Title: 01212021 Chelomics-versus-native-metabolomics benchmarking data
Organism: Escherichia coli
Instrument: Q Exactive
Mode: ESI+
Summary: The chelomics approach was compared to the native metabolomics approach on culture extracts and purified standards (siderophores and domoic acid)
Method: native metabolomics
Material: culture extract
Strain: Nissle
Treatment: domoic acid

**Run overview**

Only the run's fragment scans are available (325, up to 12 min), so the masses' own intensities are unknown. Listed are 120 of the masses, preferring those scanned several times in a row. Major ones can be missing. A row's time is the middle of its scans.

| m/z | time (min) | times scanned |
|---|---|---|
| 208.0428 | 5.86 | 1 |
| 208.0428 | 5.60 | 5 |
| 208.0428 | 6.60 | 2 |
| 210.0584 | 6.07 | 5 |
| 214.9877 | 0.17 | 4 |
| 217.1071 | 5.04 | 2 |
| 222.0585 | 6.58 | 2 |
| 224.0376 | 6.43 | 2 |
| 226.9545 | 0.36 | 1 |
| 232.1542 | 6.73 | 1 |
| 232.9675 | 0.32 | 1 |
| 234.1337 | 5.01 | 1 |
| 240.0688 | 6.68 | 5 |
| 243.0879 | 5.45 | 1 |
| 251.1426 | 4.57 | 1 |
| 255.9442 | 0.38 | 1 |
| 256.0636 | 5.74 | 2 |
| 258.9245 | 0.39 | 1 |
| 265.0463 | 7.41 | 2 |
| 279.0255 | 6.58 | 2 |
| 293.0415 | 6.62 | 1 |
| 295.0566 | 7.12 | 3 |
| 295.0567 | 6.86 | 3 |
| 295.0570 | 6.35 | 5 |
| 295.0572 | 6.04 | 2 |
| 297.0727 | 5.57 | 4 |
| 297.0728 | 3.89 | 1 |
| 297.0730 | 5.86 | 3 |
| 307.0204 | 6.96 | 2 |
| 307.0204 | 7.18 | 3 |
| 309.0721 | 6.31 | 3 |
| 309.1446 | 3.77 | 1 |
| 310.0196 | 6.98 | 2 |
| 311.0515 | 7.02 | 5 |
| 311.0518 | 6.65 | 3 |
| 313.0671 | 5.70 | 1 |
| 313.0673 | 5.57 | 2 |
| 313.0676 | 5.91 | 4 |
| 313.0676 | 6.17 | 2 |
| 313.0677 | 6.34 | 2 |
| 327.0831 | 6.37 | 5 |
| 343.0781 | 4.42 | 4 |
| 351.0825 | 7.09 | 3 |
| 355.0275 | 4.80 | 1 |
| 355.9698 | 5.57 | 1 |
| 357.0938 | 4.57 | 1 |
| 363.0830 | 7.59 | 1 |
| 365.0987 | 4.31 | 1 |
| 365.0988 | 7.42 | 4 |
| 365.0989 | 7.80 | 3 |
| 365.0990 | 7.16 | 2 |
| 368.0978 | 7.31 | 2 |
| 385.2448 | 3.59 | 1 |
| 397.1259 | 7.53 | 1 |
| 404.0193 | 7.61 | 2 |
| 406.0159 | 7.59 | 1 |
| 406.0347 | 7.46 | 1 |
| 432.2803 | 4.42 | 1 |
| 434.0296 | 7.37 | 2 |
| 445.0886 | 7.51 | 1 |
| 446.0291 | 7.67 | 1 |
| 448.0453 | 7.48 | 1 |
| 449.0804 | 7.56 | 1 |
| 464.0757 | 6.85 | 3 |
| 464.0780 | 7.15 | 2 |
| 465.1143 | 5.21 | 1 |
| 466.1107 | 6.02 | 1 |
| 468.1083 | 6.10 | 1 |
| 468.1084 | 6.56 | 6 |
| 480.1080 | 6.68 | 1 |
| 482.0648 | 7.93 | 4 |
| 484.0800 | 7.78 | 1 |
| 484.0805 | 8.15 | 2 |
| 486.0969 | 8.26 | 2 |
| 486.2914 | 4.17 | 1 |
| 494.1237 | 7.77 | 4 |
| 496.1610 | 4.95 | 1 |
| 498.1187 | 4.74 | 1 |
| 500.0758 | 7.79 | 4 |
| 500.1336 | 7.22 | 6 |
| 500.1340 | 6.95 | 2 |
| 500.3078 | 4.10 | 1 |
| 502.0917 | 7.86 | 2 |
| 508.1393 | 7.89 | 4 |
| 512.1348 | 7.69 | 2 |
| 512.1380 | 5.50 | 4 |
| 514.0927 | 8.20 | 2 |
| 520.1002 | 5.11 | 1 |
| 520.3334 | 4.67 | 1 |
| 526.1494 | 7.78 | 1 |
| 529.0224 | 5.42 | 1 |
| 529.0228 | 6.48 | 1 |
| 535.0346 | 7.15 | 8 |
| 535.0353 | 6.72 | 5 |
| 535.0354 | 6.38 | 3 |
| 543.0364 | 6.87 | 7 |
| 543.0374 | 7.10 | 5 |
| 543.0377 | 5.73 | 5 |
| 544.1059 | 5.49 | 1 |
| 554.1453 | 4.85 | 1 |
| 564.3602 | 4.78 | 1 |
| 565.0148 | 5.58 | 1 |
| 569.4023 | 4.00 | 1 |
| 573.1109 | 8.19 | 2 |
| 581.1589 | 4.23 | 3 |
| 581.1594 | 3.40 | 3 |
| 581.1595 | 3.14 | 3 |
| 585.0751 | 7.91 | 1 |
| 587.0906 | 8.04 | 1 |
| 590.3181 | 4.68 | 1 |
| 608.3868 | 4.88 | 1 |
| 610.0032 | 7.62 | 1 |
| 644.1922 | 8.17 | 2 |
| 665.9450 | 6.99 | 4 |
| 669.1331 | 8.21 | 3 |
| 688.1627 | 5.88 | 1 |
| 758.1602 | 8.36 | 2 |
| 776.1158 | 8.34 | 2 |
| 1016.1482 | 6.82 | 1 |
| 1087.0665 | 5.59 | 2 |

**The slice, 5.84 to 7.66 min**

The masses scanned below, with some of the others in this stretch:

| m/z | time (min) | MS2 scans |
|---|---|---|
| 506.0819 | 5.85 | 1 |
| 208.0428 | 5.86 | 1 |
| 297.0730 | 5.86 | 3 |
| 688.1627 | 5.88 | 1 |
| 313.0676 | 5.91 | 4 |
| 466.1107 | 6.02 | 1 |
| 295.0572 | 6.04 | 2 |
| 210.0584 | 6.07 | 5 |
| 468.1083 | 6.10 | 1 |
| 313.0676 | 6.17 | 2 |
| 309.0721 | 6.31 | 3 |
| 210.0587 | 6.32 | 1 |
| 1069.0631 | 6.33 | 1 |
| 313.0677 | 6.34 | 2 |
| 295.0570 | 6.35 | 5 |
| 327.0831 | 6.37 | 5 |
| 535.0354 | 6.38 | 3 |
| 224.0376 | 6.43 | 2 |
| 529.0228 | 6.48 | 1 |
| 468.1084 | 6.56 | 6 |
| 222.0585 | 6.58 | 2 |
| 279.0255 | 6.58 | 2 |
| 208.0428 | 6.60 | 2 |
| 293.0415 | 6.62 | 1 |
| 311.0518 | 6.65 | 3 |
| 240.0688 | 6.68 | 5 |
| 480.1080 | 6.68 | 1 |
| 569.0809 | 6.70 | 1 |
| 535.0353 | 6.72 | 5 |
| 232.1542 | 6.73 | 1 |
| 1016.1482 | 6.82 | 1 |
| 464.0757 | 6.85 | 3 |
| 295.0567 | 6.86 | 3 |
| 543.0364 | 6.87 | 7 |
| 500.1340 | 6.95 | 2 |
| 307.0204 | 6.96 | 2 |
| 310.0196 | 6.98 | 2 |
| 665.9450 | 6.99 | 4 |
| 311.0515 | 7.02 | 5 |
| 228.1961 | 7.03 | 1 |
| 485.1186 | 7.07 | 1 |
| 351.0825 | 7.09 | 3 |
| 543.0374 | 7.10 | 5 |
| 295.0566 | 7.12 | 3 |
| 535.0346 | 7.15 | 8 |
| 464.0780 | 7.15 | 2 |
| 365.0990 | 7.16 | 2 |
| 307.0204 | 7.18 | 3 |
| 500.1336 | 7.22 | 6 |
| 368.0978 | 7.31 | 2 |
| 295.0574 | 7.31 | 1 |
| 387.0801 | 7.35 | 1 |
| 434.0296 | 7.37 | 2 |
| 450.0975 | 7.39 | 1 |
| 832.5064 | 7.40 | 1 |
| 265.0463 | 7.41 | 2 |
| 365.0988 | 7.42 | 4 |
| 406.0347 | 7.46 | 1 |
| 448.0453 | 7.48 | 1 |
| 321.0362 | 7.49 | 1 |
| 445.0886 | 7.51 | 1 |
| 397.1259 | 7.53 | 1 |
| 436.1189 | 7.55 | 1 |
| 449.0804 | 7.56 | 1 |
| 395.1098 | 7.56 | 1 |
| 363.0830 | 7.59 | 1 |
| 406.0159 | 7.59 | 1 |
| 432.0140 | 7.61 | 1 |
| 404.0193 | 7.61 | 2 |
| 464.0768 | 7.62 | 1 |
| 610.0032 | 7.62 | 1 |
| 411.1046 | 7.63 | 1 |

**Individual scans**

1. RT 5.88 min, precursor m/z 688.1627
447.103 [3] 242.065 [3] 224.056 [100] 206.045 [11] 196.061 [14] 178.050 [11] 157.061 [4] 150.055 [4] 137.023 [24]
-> Likely apo-Enterobactin, O=C(NC(COC(=O)C(COC(=O)C(CO)NC(=O)c1cccc(O)c1O)NC(=O)c1cccc(O)c1O)C(=O)O)c1cccc(O)c1O (C30H29N3O16, [M+H]+). Class: Peptidomimetics.
Structure candidates for C30H29N3O16 [M+H]+, most likely first: apo-Enterobactin, O=C(NC(COC(=O)C(COC(=O)C(CO)NC(=O)c1cccc(O)c1O)NC(=O)c1cccc(O)c1O)C(=O)O)c1cccc(O)c1O: 0.72; O=C(NC(CO)C(=O)N(C(=O)c1cccc(O)c1O)C(CO)C(=O)N(C(=O)c1cccc(O)c1O)C(CO)C(=O)O)c1cccc(O)c1O: 0.06; O=C(NC(CO)C(=O)OCC(NC(=O)c1cccc(O)c1O)C(=O)OC(=O)C(CO)NC(=O)c1cccc(O)c1O)c1cccc(O)c1O: 0.05; other: 0.17
Fragment ions: 137.023: C7H5O3+ (piece *C(=O)c1cccc(O)c1O); 178.050: C9H8NO3+; 196.061: C9H10NO4+ (piece *C(CO)NC(=O)c1cccc(O)c1O); 206.045: C10H8NO4+; 224.056: C10H10NO5+

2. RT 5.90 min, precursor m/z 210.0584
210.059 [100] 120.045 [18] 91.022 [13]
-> Tentatively Aerugine, OCC1CSC(c2ccccc2O)=N1 (C10H11NO2S, [M+H]+). Class: Phenols.
Structure candidates for C10H11NO2S [M+H]+, most likely first: Aerugine, OCC1CSC(c2ccccc2O)=N1: 0.61; other: 0.39
Fragment ions: 91.022: C3H7OS+ (loss of C7H5NO); 120.045: C7H6NO+ (loss of C3H6OS); 210.059: C10H12NO2S+ (precursor)

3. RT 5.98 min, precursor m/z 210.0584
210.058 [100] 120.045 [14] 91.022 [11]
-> Tentatively Aerugine, OCC1CSC(c2ccccc2O)=N1 (C10H11NO2S, [M+H]+).
Structure candidates for C10H11NO2S [M+H]+, most likely first: Aerugine, OCC1CSC(c2ccccc2O)=N1: 0.61; other: 0.39
Fragment ions: 91.022: C3H7OS+ (loss of C7H5NO); 120.045: C7H6NO+ (loss of C3H6OS); 210.058: C10H12NO2S+ (precursor)

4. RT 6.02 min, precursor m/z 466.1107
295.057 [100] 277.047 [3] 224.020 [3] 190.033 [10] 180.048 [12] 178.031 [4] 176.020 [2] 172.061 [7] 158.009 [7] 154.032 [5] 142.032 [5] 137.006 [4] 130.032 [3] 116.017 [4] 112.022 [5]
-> Formula candidates: C20H24N3O6S2+, score 0.21.

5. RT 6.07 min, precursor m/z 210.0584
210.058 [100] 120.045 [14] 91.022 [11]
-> Tentatively Aerugine, OCC1CSC(c2ccccc2O)=N1 (C10H11NO2S, [M+H]+). Class: Phenols.
Structure candidates for C10H11NO2S [M+H]+, most likely first: Aerugine, OCC1CSC(c2ccccc2O)=N1: 0.61; other: 0.39
Fragment ions: 91.022: C3H7OS+ (loss of C7H5NO); 120.045: C7H6NO+ (loss of C3H6OS); 210.058: C10H12NO2S+ (precursor)

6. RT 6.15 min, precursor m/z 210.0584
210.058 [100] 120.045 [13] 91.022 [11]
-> Tentatively Aerugine, OCC1CSC(c2ccccc2O)=N1 (C10H11NO2S, [M+H]+).
Structure candidates for C10H11NO2S [M+H]+, most likely first: Aerugine, OCC1CSC(c2ccccc2O)=N1: 0.61; other: 0.39
Fragment ions: 91.022: C3H7OS+ (loss of C7H5NO); 120.045: C7H6NO+ (loss of C3H6OS); 210.058: C10H12NO2S+ (precursor)

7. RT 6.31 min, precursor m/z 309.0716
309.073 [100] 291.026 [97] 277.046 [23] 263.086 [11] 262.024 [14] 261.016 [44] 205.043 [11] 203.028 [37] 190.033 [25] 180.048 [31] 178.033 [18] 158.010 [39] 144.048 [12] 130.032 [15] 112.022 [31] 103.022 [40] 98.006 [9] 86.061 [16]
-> Ion C14H17N2O2S2+, likely [M+H]+ of C14H16N2O2S2; structure open.
Fragment ions: 86.061: C4H8NO+; 98.006: C4H4NS+; 103.022: C4H7OS+; 112.022: C5H6NS+ (loss of C9H11NO2S); 130.032: C5H8NOS+ (loss of C9H9NOS); 144.048: C6H10NOS+ (loss of C8H7NOS); 158.010: C6H8NS2+ (loss of C8H9NO2); 178.033: C9H8NOS+ (loss of C5H9NOS); 180.048: C9H10NOS+ (loss of C5H7NOS); 203.028: C10H7N2OS+ (loss of C4H10OS); 205.043: C10H9N2OS+ (loss of C4H8OS); 261.016: C12H9N2OS2+; 262.024: C12H10N2OS2+•; 263.086: C13H15N2O2S+ (loss of CH2S); 277.046: C13H13N2OS2+ (loss of CH4O); 309.073: C14H17N2O2S2+ (precursor)

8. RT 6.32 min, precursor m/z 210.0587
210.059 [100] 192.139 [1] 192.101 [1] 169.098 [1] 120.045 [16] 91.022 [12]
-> Tentatively Aerugine, OCC1CSC(c2ccccc2O)=N1 (C10H11NO2S, [M+H]+).
Structure candidates for C10H11NO2S [M+H]+, most likely first: Aerugine, OCC1CSC(c2ccccc2O)=N1: 0.61; other: 0.39
Fragment ions: 91.022: C3H7OS+ (loss of C7H5NO); 120.045: C7H6NO+ (loss of C3H6OS); 210.059: C10H12NO2S+ (precursor)

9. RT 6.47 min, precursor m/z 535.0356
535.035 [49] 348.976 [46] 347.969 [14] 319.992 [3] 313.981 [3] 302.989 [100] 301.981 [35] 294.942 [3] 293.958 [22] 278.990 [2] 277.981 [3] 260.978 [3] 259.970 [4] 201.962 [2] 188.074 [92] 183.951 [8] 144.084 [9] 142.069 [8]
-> Formula candidates: C14H19N2O18S+, score 0.17.

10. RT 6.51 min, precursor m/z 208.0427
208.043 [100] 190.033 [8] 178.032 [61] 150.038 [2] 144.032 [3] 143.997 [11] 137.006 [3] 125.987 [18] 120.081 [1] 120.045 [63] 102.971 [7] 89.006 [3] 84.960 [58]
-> Ion C10H10NO2S+, likely [M+H]+ of C10H9NO2S; structure open.
Fragment ions: 89.006: C3H5OS+ (loss of C7H5NO); 120.045: C7H6NO+ (loss of C3H4OS); 137.006: C7H5OS+ (loss of C3H5NO); 178.032: C9H8NOS+ (loss of CH2O); 208.043: C10H10NO2S+ (precursor)

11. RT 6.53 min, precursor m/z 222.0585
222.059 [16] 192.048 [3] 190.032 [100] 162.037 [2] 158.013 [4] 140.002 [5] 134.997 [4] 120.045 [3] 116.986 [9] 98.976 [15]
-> Probably not a sample metabolite as such: calcium adduct ion, CaC5H16N3O2S+.

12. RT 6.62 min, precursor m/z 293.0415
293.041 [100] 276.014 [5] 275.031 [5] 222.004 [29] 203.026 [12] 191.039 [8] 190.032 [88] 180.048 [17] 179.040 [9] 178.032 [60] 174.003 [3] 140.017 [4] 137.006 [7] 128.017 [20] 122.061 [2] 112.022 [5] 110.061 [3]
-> Ion C13H13N2O2S2+, likely [M+H]+ of C13H12N2O2S2; structure open.
Structure candidates for C13H12N2O2S2 [M+H]+, most likely first: O=CC1=CSC(C2CSC(c3ccccc3O)=N2)N1 (in silico): 0.15; other: 0.85
Fragment ions: 112.022: C5H6NS+ (loss of C8H7NO2S); 128.017: C5H6NOS+ (loss of C8H7NOS); 137.006: C7H5OS+ (loss of C6H8N2OS); 140.017: C6H6NOS+ (loss of C7H7NOS); 178.032: C9H8NOS+ (loss of C4H5NOS); 179.040: C9H9NOS+•; 180.048: C9H10NOS+ (loss of C4H3NOS); 222.004: C10H8NOS2+ (loss of C3H5NO); 275.031: C13H11N2OS2+ (loss of H2O); 276.014: C13H10NO2S2+ (loss of NH3); 293.041: C13H13N2O2S2+ (precursor)

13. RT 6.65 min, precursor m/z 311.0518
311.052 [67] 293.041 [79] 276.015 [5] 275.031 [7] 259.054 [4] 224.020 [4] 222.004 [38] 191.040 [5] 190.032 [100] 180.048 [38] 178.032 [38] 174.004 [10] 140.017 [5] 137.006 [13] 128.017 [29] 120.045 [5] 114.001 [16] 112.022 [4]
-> Tentatively O=C(O)C1CSC(C2CSC(c3ccccc3O)=N2)N1 (C13H14N2O3S2, [M+H]+).
Structure candidates for C13H14N2O3S2 [M+H]+, most likely first: O=C(O)C1CSC(C2CSC(c3ccccc3O)=N2)N1: 0.69; other: 0.31
Fragment ions: 112.022: C5H6NS+ (loss of C8H9NO3S); 114.001: C4H4NOS+ (loss of C9H11NO2S); 120.045: C7H6NO+ (loss of C6H9NO2S2); 128.017: C5H6NOS+ (loss of C8H9NO2S); 137.006: C7H5OS+ (loss of C6H10N2O2S); 140.017: C6H6NOS+ (loss of C7H9NO2S); 174.004: C6H8NOS2+ (loss of C7H7NO2); 178.032: C9H8NOS+ (loss of C4H7NO2S); 180.048: C9H10NOS+ (loss of C4H5NO2S); 222.004: C10H8NOS2+ (loss of C3H7NO2); 259.054: C13H11N2O2S+; 275.031: C13H11N2OS2+ (loss of 2 H2O); 276.015: C13H10NO2S2+ (loss of H2O + NH3); 293.041: C13H13N2O2S2+ (loss of H2O); 311.052: C13H15N2O3S2+ (precursor)

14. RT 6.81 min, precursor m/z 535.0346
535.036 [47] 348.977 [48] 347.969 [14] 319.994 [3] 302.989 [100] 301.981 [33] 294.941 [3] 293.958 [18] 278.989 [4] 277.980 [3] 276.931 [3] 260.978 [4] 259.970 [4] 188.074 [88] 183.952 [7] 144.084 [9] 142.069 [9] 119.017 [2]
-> Formula candidates: C14H19N2O18S+, score 0.12.

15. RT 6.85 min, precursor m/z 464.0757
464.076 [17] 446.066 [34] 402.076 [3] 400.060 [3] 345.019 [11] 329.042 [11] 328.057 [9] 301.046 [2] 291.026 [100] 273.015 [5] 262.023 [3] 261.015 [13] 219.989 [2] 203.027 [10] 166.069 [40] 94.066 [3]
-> Ion formula probably C20H22N3O4S3+.
Fragment ions: 166.069: C9H12NS+; 203.027: C10H7N2OS+; 261.015: C12H9N2OS2+; 273.015: C13H9N2OS2+ (loss of C7H13NO3S); 291.026: C13H11N2O2S2+ (loss of C7H11NO2S); 328.057: C16H14N3OS2+ (loss of C4H8O3S); 329.042: C16H13N2O2S2+ (loss of C4H9NO2S); 345.019: C16H13N2OS3+ (loss of C4H9NO3); 446.066: C20H20N3O3S3+ (loss of H2O); 464.076: C20H22N3O4S3+ (precursor)

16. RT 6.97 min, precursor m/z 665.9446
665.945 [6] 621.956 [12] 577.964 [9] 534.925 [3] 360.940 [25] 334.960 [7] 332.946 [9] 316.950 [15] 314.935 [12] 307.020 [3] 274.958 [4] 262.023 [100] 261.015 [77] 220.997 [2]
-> Reads as inorganic or metal-containing ion.

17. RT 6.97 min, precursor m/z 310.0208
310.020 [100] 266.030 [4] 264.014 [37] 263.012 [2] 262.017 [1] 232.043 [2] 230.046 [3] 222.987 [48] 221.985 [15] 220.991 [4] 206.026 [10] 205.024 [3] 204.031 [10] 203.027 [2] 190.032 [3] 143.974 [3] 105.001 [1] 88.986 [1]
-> Ion formula probably C13H12NO4S2+. Another ion of the same compound would help confirm this.
Fragment ions: 222.987: C10H7O2S2+ (loss of C3H5NO2); 230.046: C12H8NO4+ (loss of CH4S2); 232.043: C12H10NO2S+ (loss of CH2O2S); 264.014: C12H10NO2S2+ (loss of CH2O2); 266.030: C12H12NO2S2+ (loss of CO2); 310.020: C13H12NO4S2+ (precursor)

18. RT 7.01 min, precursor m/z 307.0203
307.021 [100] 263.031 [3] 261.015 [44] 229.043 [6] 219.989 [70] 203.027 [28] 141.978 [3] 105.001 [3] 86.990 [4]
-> Tentatively O=C(O)C1CSC(c2csc(-c3ccccc3O)n2)=N1 (C13H10N2O3S2, [M+H]+). Class: Carboxylic acids and derivatives.
Structure candidates for C13H10N2O3S2 [M+H]+, most likely first: O=C(O)C1CSC(c2csc(-c3ccccc3O)n2)=N1: 0.55; C=COc1ccc2nc(C3=NC(C(=O)O)CS3)sc2c1: 0.06; O=C(O)C1CSC(C=Cc2nc3ccc(O)cc3s2)=N1: 0.03; other: 0.36
Fragment ions: 86.990: C3H3OS+; 141.978: C5H4NS2+ (loss of C8H7NO3); 203.027: C10H7N2OS+ (loss of C3H4O2S); 219.989: C10H6NOS2+ (loss of C3H5NO2); 229.043: C12H9N2OS+ (loss of CH2O2S); 261.015: C12H9N2OS2+ (loss of CH2O2); 263.031: C12H11N2OS2+ (loss of CO2); 307.021: C13H11N2O3S2+ (precursor)

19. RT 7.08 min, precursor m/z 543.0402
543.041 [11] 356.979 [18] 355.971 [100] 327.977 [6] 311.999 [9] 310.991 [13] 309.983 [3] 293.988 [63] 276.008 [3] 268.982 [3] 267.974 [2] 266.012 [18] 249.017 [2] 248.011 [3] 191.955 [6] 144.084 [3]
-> Reads as inorganic or metal-containing ion.

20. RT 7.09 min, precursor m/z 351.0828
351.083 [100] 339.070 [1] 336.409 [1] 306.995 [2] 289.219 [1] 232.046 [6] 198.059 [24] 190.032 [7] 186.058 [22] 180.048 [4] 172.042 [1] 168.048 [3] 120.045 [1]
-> Ion C16H19N2O3S2+, likely [M+H]+ of C16H18N2O3S2; structure open.
Fragment ions: 168.048: C8H10NOS+ (loss of C8H9NO2S); 172.042: C7H10NO2S+ (loss of C9H9NOS); 180.048: C9H10NOS+ (loss of C7H9NO2S); 186.058: C8H12NO2S+ (loss of C8H7NOS); 198.059: C9H12NO2S+ (loss of C7H7NOS); 232.046: C9H14NO2S2+ (loss of C7H5NO); 351.083: C16H19N2O3S2+ (precursor)

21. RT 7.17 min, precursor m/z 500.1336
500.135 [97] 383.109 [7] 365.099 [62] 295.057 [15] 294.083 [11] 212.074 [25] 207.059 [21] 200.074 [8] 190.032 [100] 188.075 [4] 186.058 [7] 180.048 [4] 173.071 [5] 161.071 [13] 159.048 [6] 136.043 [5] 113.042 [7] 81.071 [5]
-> Ion C21H30N3O5S3+, likely [M+H]+ of C21H29N3O5S3; structure open.
Fragment ions: 81.071: C6H9+; 113.042: C6H9S+; 136.043: C4H10NO2S+; 159.048: C7H11O2S+; 161.071: C9H9N2O+; 173.071: C10H9N2O+; 180.048: C9H10NOS+; 186.058: C8H12NO2S+; 200.074: C9H14NO2S+; 207.059: C10H11N2OS+; 212.074: C10H14NO2S+; 294.083: C11H20NO4S2+; 295.057: C13H15N2O2S2+; 365.099: C17H21N2O3S2+ (loss of C4H9NO2S); 383.109: C17H23N2O4S2+ (loss of C4H7NOS); 500.135: C21H30N3O5S3+ (precursor)

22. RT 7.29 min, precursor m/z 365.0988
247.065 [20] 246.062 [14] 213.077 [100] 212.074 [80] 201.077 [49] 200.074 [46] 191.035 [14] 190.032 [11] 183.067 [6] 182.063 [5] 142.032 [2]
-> Ion formula probably C17H21N2O3S2+. Another ion of the same compound would help confirm this.
Fragment ions: 182.063: C9H12NOS+ (loss of C8H9NO2S); 200.074: C9H14NO2S+ (loss of C8H7NOS); 201.077: C10H17S2+ (loss of C7H4N2O3); 212.074: C10H14NO2S+ (loss of C7H7NOS); 213.077: C11H17S2+ (loss of C6H4N2O3); 246.062: C10H16NO2S2+ (loss of C7H5NO)

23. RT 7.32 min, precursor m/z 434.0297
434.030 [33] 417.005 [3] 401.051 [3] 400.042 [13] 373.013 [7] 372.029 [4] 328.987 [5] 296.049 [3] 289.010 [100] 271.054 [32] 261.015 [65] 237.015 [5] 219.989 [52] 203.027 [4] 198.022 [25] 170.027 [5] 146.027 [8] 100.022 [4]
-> Ion C18H16N3O4S3+, likely [M+H]+ of C18H15N3O4S3; structure open.
Structure candidates for C18H15N3O4S3 [M+H]+, most likely first: O=C(O)C1CSC(CC(=O)C2CSC(c3csc(-c4ccccc4O)n3)=N2)=N1 (in silico): 0.16; other: 0.84
Fragment ions: 100.022: C4H6NS+; 146.027: C5H8NO2S+; 170.027: C7H8NO2S+; 198.022: C8H8NO3S+; 203.027: C10H7N2OS+; 219.989: C10H6NOS2+; 237.015: C10H9N2OS2+ (loss of C8H7NO3S); 261.015: C12H9N2OS2+ (loss of C6H7NO3S); 271.054: C14H11N2O2S+ (loss of C4H5NO2S2); 289.010: C13H9N2O2S2+ (loss of C5H7NO2S); 328.987: C15H9N2OS3+ (loss of C3H7NO3); 373.013: C17H13N2O2S3+ (loss of CH3NO2); 400.042: C18H14N3O4S2+ (loss of H2S); 434.030: C18H16N3O4S3+ (precursor)

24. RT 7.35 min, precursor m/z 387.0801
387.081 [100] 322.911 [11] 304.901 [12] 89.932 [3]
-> Ion formula probably C17H20N2NaO3S2+. Another ion of the same compound would help confirm this.

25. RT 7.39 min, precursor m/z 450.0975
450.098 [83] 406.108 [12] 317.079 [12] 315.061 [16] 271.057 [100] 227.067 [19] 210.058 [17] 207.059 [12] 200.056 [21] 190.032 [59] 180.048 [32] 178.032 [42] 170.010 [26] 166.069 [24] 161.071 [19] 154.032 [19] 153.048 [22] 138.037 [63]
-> Ion formula probably C20H24N3O3S3+.
Fragment ions: 138.037: C7H8NS+; 153.048: C7H9N2S+; 154.032: C7H8NOS+; 161.071: C9H9N2O+; 166.069: C9H12NS+; 170.010: C7H8NS2+; 178.032: C9H8NOS+; 180.048: C9H10NOS+; 200.056: C9H14NS2+; 207.059: C10H11N2OS+; 210.058: C10H12NO2S+; 227.067: C10H15N2S2+; 315.061: C16H15N2OS2+ (loss of C4H9NO2S); 317.079: C16H17N2OS2+ (loss of C4H7NO2S); 406.108: C19H24N3OS3+ (loss of CO2); 450.098: C20H24N3O3S3+ (precursor)

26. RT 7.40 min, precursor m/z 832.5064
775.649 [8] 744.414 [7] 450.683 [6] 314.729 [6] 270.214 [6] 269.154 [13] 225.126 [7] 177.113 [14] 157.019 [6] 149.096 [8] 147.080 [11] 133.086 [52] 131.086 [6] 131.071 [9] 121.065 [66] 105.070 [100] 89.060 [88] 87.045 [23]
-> Ion C42H74NO15+, likely [M+NH4]+ of C42H70O15; structure open.
Fragment ions: 87.045: C4H7O2+; 89.060: C4H9O2+; 105.070: C8H9+; 121.065: C8H9O+; 131.071: C6H11O3+; 131.086: C10H11+; 133.086: C6H13O3+; 147.080: C10H11O+; 149.096: C10H13O+; 177.113: C8H17O4+; 269.154: C18H21O2+; 744.414: C37H62NO14+ (loss of C5H12O)

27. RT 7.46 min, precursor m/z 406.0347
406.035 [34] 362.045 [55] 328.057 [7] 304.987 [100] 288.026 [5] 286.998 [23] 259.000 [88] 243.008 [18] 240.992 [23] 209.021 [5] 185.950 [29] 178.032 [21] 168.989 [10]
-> Ion C17H16N3O3S3+, likely [M+H]+ of C17H15N3O3S3; structure open.
Structure candidates for C17H15N3O3S3 [M+H]+, most likely first: CC1(C(=O)O)CSC(c2csc(C3CSC(c4ccccc4O)=N3)n2)=N1 (in silico): 0.22; other: 0.78
Fragment ions: 168.989: C6H5N2S2+; 178.032: C9H8NOS+; 209.021: C9H9N2S2+ (loss of C8H7NO3S); 240.992: C9H9N2S3+ (loss of C8H7NO3); 243.008: C9H11N2S3+ (loss of C8H5NO3); 259.000: C12H7N2OS2+ (loss of C5H9NO2S); 286.998: C10H11N2O2S3+ (loss of C7H5NO); 288.026: C13H10N3OS2+ (loss of C4H6O2S); 304.987: C13H9N2OS3+ (loss of C4H7NO2); 328.057: C16H14N3OS2+ (loss of CH2O2S); 362.045: C16H16N3OS3+ (loss of CO2); 406.035: C17H16N3O3S3+ (precursor)

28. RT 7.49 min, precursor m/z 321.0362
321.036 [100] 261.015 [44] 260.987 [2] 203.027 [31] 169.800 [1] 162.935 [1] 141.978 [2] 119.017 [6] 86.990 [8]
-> Tentatively COC(=O)C1CSC(c2csc(-c3ccccc3O)n2)=N1 (C14H12N2O3S2, [M+H]+). Class: Carboxylic acids and derivatives.
Structure candidates for C14H12N2O3S2 [M+H]+, most likely first: COC(=O)C1CSC(c2csc(-c3ccccc3O)n2)=N1: 0.51; COC(=O)C1CSC(C=Cc2nc3ccc(O)cc3s2)=N1: 0.05; other: 0.44
Fragment ions: 86.990: C3H3OS+; 119.017: C4H7O2S+; 141.978: C5H4NS2+ (loss of C9H9NO3); 203.027: C10H7N2OS+ (loss of C4H6O2S); 261.015: C12H9N2OS2+ (loss of C2H4O2); 321.036: C14H13N2O3S2+ (precursor)

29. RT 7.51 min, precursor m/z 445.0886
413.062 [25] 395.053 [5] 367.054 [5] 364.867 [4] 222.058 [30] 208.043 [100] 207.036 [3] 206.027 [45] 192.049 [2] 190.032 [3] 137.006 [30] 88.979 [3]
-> Ion formula probably C21H21N2O5S2+.
Fragment ions: 137.006: C7H5OS+; 206.027: C10H8NO2S+; 208.043: C10H10NO2S+; 222.058: C11H12NO2S+; 395.053: C20H15N2O3S2+; 413.062: C20H17N2O4S2+ (loss of CH4O)

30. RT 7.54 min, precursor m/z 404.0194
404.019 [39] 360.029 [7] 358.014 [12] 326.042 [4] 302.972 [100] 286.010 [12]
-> Ion C17H14N3O3S3+, likely [M+H]+ of C17H13N3O3S3; structure open.
Structure candidates for C17H13N3O3S3 [M+H]+, most likely first: CC1(C(=O)O)CSC(c2csc(-c3csc(-c4ccccc4O)n3)n2)=N1 (in silico): 0.15; other: 0.85
Fragment ions: 286.010: C13H8N3OS2+ (loss of C4H6O2S); 302.972: C13H7N2OS3+ (loss of C4H7NO2); 358.014: C16H12N3OS3+ (loss of CH2O2); 360.029: C16H14N3OS3+ (loss of CO2); 404.019: C17H14N3O3S3+ (precursor)

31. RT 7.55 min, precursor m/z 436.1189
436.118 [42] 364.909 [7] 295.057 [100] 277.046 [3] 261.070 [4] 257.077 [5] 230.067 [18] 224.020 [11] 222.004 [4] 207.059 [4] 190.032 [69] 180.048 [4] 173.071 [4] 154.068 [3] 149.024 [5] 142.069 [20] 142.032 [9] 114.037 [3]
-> Ion C20H26N3O2S3+, likely [M+H]+ of C20H25N3O2S3; structure open.
Structure candidates for C20H25N3O2S3 [M+H]+, most likely first: C=CC1(C)CSC(CC(O)C2CSC(C3CSC(c4ccccc4O)=N3)N2)=N1 (in silico): 0.13; C=C1CSC(C(C)(C)C(O)C2CSC(C3CSC(c4ccccc4O)=N3)N2)=N1 (in silico): 0.05; other: 0.82
Fragment ions: 142.032: C6H8NOS+; 142.069: C7H12NS+; 173.071: C10H9N2O+; 222.004: C10H8NOS2+; 224.020: C10H10NOS2+; 230.067: C10H16NOS2+; 257.077: C11H17N2OS2+ (loss of C9H9NOS); 295.057: C13H15N2O2S2+ (loss of C7H11NS); 436.118: C20H26N3O2S3+ (precursor)

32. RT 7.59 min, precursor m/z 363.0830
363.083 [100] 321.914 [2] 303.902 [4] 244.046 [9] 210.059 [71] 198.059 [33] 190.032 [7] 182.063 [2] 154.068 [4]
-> Ion C17H19N2O3S2+, likely [M+H]+ of C17H18N2O3S2; structure open.
Fragment ions: 154.068: C8H12NS+; 198.059: C9H12NO2S+ (loss of C8H7NOS); 210.059: C10H12NO2S+ (loss of C7H7NOS); 244.046: C10H14NO2S2+ (loss of C7H5NO); 363.083: C17H19N2O3S2+ (precursor)

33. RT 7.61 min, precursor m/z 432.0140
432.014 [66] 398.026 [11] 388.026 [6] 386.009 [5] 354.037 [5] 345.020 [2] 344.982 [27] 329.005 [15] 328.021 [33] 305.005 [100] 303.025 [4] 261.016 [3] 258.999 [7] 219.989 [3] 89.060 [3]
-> Neutral losses: H2S to 398.026. Formula candidates: C17H10N3O9S+, score 0.46.

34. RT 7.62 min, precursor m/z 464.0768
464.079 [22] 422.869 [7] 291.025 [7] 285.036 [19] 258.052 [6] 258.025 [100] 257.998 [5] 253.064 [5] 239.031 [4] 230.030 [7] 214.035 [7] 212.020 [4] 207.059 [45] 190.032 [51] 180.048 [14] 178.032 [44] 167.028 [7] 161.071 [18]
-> Ion C20H22N3O4S3+, likely [M+H]+ of C20H21N3O4S3; structure open.
Fragment ions: 161.071: C9H9N2O+; 167.028: C7H7N2OS+; 178.032: C9H8NOS+; 180.048: C9H10NOS+; 207.059: C10H11N2OS+; 214.035: C9H12NOS2+; 230.030: C9H12NO2S2+; 253.064: C11H13N2O3S+; 258.025: C10H12NO3S2+; 291.025: C13H11N2O2S2+ (loss of C7H11NO2S); 464.079: C20H22N3O4S3+ (precursor)

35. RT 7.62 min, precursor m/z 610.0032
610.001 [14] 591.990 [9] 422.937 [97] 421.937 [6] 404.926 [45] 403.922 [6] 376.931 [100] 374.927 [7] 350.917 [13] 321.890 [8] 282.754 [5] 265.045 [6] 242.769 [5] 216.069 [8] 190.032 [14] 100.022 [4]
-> Reads as inorganic or metal-containing ion.

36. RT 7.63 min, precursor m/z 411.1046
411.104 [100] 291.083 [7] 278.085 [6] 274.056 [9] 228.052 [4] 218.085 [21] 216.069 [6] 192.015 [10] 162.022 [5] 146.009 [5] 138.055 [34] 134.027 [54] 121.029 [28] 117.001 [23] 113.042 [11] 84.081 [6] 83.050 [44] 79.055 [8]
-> Ion formula probably C18H23N2O5S2+.
Fragment ions: 79.055: C6H7+; 83.050: C5H7O+; 84.081: C5H10N+; 113.042: C6H9S+; 117.001: C4H5O2S+; 121.029: C7H5O2+; 134.027: C4H8NO2S+; 138.055: C7H8NO2+; 162.022: C5H8NO3S+; 192.015: C6H10NO2S2+; 216.069: C9H14NO3S+ (loss of C9H9NO2S); 218.085: C9H16NO3S+ (loss of C9H7NO2S); 228.052: C10H14NOS2+ (loss of C8H9NO4); 274.056: C11H16NO3S2+ (loss of C7H7NO2); 278.085: C14H16NO3S+ (loss of C4H7NO2S); 291.083: C11H19N2O3S2+ (loss of C7H4O2); 411.104: C18H23N2O5S2+ (precursor)

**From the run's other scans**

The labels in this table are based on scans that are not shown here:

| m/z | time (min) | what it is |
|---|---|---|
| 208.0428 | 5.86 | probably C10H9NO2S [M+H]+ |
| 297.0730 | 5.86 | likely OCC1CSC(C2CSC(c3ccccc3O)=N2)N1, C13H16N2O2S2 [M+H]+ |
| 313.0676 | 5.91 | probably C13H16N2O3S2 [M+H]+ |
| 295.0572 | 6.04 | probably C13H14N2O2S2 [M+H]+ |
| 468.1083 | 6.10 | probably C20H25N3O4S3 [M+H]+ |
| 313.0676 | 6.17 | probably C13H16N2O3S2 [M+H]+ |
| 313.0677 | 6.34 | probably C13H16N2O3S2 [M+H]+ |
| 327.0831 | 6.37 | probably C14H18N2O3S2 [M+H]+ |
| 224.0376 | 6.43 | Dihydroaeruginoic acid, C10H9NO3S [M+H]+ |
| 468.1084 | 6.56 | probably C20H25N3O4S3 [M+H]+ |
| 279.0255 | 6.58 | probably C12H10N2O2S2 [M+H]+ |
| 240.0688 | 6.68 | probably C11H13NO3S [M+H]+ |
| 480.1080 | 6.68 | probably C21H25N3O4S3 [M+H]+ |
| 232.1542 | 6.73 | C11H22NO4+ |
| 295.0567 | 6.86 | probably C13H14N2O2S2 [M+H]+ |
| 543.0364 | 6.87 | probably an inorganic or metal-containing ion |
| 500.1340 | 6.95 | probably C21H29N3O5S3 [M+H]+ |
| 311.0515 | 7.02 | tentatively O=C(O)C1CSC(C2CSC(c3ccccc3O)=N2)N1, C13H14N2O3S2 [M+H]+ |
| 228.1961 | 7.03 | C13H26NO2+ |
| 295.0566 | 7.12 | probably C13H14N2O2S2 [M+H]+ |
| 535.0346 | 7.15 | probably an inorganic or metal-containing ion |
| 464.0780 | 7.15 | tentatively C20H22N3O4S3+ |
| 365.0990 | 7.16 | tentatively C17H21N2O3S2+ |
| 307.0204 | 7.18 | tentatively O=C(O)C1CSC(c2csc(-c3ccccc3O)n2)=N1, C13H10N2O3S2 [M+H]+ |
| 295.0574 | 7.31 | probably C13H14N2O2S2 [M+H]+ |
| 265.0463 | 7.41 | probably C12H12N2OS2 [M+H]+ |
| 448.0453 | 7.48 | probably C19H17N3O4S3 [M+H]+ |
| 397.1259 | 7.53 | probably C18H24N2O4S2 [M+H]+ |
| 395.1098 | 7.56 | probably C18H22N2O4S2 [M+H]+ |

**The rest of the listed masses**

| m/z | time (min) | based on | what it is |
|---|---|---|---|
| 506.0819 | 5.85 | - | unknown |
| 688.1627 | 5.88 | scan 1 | likely apo-Enterobactin, C30H29N3O16 [M+H]+ |
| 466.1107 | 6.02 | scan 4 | unknown |
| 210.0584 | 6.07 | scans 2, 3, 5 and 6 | tentatively Aerugine, C10H11NO2S [M+H]+ |
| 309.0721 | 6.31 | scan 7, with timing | probably [M+H-H2O]+ of the molecule that gives 327.0831 (C14H18N2O3S2) |
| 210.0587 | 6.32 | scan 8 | tentatively Aerugine, C10H11NO2S [M+H]+ |
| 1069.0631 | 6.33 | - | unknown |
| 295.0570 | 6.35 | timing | probably [M+H-H2O]+ of the molecule that gives 313.0677 (C13H16N2O3S2) |
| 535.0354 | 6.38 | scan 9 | unknown |
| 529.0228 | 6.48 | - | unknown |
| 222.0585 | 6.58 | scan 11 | probably a calcium adduct ion |
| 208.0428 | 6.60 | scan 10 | probably C10H9NO2S [M+H]+ |
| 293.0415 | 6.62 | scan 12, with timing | probably [M+H-H2O]+ of the molecule that gives 311.0518 (tentatively O=C(O)C1CSC(C2CSC(c3ccccc3O)=N2)N1) |
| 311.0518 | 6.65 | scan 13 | tentatively O=C(O)C1CSC(C2CSC(c3ccccc3O)=N2)N1, C13H14N2O3S2 [M+H]+ |
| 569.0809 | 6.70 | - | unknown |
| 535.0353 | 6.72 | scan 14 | unknown |
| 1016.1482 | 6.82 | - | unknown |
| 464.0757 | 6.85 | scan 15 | tentatively C20H22N3O4S3+ |
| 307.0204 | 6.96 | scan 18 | tentatively O=C(O)C1CSC(c2csc(-c3ccccc3O)n2)=N1, C13H10N2O3S2 [M+H]+ |
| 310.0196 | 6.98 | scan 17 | tentatively C13H12NO4S2+ |
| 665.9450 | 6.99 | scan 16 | probably an inorganic or metal-containing ion |
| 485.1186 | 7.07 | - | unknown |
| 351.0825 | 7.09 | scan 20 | probably C16H18N2O3S2 [M+H]+ |
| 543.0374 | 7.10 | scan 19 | probably an inorganic or metal-containing ion |
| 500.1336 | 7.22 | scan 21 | probably C21H29N3O5S3 [M+H]+ |
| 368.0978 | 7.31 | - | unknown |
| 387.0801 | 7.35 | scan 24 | tentatively C17H20N2NaO3S2+ |
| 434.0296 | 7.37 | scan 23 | probably C18H15N3O4S3 [M+H]+ |
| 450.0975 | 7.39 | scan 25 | tentatively C20H24N3O3S3+ |
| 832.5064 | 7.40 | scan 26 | probably C42H70O15 [M+NH4]+ |
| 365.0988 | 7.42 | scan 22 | tentatively C17H21N2O3S2+ |
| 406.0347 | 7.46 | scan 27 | probably C17H15N3O3S3 [M+H]+ |
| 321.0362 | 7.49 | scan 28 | tentatively COC(=O)C1CSC(c2csc(-c3ccccc3O)n2)=N1, C14H12N2O3S2 [M+H]+ |
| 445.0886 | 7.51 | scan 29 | tentatively C21H21N2O5S2+ |
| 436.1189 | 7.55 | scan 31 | probably C20H25N3O2S3 [M+H]+ |
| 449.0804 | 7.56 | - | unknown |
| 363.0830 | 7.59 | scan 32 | probably C17H18N2O3S2 [M+H]+ |
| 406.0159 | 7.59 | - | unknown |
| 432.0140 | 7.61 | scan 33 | unknown |
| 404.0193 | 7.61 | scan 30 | probably C17H13N3O3S3 [M+H]+ |
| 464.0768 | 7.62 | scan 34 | probably C20H21N3O4S3 [M+H]+ |
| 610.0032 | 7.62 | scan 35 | probably an inorganic or metal-containing ion |
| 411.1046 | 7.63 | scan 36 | tentatively C18H23N2O5S2+ |

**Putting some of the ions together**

- At 6.34 min, 2 masses probably come from one molecule, C13H16N2O3S2: 313.0677 [M+H]+ and 295.0570 [M+H-H2O]+.
- At 6.37 min, 2 masses probably come from one molecule, C14H18N2O3S2: 327.0831 [M+H]+ and 309.0721 [M+H-H2O]+.
- At 6.65 min, 2 masses probably come from one molecule, tentatively O=C(O)C1CSC(C2CSC(c3ccccc3O)=N2)N1 (C13H14N2O3S2): 311.0518 [M+H]+ and 293.0415 [M+H-H2O]+.